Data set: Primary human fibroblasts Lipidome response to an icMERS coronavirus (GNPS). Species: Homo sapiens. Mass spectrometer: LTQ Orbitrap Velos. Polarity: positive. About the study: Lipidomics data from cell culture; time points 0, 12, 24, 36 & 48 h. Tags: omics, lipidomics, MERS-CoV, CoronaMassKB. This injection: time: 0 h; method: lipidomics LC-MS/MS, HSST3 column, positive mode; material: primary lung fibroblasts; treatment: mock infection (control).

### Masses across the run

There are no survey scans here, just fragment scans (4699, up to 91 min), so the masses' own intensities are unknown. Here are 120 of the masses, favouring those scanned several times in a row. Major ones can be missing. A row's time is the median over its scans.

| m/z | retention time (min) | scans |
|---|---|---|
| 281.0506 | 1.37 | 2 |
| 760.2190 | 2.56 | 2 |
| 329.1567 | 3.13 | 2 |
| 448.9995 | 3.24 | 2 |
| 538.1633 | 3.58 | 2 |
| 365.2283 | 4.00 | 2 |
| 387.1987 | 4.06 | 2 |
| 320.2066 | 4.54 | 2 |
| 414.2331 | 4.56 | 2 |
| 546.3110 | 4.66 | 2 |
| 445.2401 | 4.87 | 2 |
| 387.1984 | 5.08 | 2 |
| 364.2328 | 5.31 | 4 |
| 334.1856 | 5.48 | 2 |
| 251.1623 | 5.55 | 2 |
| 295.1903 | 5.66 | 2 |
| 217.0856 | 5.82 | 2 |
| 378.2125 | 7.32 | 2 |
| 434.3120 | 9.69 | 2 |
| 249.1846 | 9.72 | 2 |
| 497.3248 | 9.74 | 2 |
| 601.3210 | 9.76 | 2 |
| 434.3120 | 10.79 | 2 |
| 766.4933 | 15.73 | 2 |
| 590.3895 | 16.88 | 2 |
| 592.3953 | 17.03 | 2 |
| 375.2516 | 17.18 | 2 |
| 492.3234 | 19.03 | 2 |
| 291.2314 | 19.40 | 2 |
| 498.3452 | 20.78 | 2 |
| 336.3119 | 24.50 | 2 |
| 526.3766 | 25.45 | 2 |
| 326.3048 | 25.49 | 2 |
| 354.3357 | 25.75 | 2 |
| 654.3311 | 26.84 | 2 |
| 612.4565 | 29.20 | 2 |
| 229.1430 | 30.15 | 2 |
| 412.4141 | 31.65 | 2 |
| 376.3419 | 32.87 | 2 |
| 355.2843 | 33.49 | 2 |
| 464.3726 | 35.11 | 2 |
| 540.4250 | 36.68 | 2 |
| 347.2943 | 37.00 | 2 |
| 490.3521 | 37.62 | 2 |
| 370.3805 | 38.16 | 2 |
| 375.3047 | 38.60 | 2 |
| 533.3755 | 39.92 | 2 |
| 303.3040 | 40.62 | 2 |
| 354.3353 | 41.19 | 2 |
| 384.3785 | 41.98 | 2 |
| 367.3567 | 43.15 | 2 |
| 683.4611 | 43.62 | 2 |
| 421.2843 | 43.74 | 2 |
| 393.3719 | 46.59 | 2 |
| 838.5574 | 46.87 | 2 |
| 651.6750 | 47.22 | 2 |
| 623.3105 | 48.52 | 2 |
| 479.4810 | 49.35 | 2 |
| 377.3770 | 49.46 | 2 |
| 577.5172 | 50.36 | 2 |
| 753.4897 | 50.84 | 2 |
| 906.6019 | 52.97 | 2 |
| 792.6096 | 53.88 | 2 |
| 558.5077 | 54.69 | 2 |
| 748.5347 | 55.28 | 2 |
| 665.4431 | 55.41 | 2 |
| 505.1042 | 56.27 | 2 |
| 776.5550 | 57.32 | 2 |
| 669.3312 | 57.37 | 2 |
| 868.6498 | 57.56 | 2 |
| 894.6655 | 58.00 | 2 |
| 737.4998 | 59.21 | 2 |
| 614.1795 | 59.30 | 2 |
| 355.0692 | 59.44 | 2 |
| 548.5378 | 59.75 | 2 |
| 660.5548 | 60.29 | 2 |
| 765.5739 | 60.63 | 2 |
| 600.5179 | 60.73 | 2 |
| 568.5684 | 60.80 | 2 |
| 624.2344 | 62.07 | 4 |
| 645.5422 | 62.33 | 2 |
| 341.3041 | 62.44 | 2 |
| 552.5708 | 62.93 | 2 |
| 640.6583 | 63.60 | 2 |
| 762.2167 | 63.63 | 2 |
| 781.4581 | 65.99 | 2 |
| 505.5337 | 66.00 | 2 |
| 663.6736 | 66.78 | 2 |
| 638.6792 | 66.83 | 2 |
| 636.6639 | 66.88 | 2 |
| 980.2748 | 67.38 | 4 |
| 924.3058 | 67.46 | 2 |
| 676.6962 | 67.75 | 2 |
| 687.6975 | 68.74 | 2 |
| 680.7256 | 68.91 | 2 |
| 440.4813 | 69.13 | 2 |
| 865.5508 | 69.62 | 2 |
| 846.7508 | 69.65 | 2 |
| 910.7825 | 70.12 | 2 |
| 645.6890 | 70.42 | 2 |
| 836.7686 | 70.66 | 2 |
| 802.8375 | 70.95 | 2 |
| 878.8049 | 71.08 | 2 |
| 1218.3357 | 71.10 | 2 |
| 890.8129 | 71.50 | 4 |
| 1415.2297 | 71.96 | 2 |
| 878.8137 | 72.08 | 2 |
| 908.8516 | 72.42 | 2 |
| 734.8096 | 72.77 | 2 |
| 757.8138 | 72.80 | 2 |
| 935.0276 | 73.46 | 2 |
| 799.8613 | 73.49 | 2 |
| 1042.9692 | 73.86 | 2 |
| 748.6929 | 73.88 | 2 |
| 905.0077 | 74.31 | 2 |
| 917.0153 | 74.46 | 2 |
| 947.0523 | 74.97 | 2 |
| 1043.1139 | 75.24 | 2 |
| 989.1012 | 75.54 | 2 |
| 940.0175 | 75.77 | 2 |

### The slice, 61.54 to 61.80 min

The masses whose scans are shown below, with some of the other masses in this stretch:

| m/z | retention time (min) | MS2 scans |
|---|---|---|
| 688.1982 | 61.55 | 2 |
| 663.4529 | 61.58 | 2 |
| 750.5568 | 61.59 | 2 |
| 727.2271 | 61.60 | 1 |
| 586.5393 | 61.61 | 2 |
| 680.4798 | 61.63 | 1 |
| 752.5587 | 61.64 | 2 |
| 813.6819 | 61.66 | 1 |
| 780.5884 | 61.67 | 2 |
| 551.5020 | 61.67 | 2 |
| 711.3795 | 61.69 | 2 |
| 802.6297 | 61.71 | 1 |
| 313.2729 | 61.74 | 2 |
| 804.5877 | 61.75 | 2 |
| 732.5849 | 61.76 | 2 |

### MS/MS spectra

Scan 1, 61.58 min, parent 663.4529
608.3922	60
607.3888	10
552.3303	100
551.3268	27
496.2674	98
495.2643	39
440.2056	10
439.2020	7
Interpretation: Composition C42H64O4P+; not identified further. Much of the strong signal is not assigned to this ion.

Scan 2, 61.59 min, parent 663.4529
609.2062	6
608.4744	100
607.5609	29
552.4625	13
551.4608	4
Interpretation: Composition C42H64O4P+; not identified further. This scan alone may not settle the call.

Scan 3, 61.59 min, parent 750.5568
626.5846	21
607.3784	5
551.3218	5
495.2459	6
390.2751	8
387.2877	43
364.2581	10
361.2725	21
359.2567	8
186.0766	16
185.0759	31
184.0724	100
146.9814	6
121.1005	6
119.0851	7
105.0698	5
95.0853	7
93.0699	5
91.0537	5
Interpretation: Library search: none. Formula: undetermined. By mass alone: 121.1005 C9H13+, 119.0851 C9H11+, 95.0853 C7H11+, 91.0537 C7H7+.

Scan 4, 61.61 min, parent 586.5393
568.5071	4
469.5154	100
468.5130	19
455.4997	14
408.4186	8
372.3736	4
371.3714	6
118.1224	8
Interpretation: Ion formula probably C35H72NO5+. This scan alone may not settle the call.

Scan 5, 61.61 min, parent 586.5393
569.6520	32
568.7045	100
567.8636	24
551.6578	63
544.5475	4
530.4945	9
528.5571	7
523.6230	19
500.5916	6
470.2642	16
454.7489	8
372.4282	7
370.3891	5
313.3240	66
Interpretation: Ion formula probably C35H72NO5+. Much of the strong signal is not assigned to this ion.

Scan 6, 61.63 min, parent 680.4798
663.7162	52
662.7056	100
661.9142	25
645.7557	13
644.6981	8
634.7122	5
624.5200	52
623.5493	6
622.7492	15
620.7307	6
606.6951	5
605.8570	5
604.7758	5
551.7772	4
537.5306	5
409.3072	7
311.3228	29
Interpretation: Ion formula probably C42H67NO4P+. Another ion of the same compound would help confirm this.

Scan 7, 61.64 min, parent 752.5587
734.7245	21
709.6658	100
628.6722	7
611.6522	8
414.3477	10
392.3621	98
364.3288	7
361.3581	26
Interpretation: Ion formula probably C43H79NO7P+. (p = 0.51)

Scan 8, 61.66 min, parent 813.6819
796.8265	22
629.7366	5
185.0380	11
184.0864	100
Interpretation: Likely the lipid SM 42:2;O2 (C47H93N2O6P, [M+H]+). This scan alone may not settle the call. (p = 0.77)

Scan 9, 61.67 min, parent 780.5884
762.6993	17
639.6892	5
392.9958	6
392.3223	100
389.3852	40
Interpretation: Composition C45H83NO7P+; not identified further. This scan alone may not settle the call.

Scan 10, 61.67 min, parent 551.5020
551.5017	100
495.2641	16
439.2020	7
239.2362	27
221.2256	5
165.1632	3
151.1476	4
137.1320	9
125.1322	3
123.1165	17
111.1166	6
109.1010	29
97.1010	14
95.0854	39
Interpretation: Composition C35H67O4+; not identified further. (p = 1.00). Class: Glycerolipids.
Peaks:
m/z 551.5017 C35H67O4+ precursor
m/z 239.2362 C16H31O+
m/z 221.2256 C16H29+
m/z 165.1632 C12H21+
m/z 151.1476 C11H19+
m/z 137.1320 C10H17+
m/z 125.1322 C9H17+
m/z 123.1165 C9H15+
m/z 111.1166 C8H15+
m/z 109.1010 C8H13+
m/z 97.1010 C7H13+
m/z 95.0854 C7H11+

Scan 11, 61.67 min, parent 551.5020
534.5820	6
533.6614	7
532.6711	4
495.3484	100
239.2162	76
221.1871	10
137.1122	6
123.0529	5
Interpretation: Composition C35H67O4+; not identified further. This scan alone may not settle the call.

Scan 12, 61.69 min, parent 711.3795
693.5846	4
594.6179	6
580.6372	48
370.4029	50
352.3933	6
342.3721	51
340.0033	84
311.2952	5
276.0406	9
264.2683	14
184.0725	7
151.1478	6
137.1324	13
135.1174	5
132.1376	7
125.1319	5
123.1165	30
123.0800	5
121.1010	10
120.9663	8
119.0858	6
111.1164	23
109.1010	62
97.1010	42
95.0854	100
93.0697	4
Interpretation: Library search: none. Formula: undetermined. By mass alone: 151.1478 C11H19+, 137.1324 C10H17+, 135.1174 C10H15+, 132.1376 C7H18NO+, 125.1319 C9H17+, 123.1165 C9H15+, 121.1010 C9H13+, 119.0858 C9H11+, 111.1164 C8H15+, 109.1010 C8H13+, 97.1010 C7H13+, 95.0854 C7H11+.

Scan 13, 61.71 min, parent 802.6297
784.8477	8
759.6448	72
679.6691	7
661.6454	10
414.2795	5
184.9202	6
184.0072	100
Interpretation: Ion formula probably C45H89NO8P+.

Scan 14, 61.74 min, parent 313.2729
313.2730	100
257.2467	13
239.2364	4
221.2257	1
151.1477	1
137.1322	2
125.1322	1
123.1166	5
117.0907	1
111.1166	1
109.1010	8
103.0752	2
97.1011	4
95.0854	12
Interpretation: Likely the lipid MG 16:0 (C19H38O4, [M+H-H2O]+). (p = 0.74).
Peaks:
m/z 313.2730 C19H37O3+ precursor
m/z 257.2467 C16H33O2+ (loss of C3H4O)
m/z 239.2364 C16H31O+ (loss of C3H6O2)
m/z 221.2257 C16H29+ (loss of C3H8O3)
m/z 151.1477 C11H19+
m/z 137.1322 C10H17+
m/z 125.1322 C9H17+
m/z 123.1166 C9H15+
m/z 117.0907 C6H13O2+
m/z 111.1166 C8H15+
m/z 109.1010 C8H13+
m/z 103.0752 C5H11O2+
m/z 97.1011 C7H13+
m/z 95.0854 C7H11+

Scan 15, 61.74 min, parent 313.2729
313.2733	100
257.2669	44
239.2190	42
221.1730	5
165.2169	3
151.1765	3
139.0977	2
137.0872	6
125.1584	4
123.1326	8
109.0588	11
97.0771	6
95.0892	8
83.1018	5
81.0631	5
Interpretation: Composition C19H37O3+; not identified further. This scan alone may not settle the call.

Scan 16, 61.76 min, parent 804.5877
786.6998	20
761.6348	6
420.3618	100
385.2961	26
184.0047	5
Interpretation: Composition C47H83NO7P+; not identified further. (p = 0.96) Class: Glycerophospholipids. This scan alone may not settle the call.

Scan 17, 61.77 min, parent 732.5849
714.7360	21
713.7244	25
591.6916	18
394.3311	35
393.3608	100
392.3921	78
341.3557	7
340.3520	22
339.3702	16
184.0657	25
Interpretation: Ion formula probably C41H83NO7P+. This scan alone may not settle the call.

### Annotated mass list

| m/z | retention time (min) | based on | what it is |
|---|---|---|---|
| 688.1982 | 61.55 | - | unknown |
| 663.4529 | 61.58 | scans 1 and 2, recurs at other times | probably C42H64O4P+ (the spectrum may be mixed) (perhaps background, or a peak's tail) |
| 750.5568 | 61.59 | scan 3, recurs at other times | unknown (perhaps background, or a peak's tail) |
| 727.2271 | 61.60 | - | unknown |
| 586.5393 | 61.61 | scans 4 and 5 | tentatively C35H72NO5+ |
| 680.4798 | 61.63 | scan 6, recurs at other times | tentatively C42H67NO4P+ (perhaps background, or a peak's tail) |
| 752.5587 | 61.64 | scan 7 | tentatively C43H79NO7P+ |
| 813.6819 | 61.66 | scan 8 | likely SM 42:2;O2, C47H93N2O6P [M+H]+ |
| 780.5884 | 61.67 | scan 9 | probably C45H83NO7P+ |
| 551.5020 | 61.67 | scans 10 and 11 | C35H67O4+ |
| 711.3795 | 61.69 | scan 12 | unknown |
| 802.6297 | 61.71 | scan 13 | tentatively C45H89NO8P+ |
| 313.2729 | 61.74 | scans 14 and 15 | likely MG 16:0, C19H38O4 [M+H-H2O]+ |
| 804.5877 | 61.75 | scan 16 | probably C47H83NO7P+ |
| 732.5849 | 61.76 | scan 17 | tentatively C41H83NO7P+ |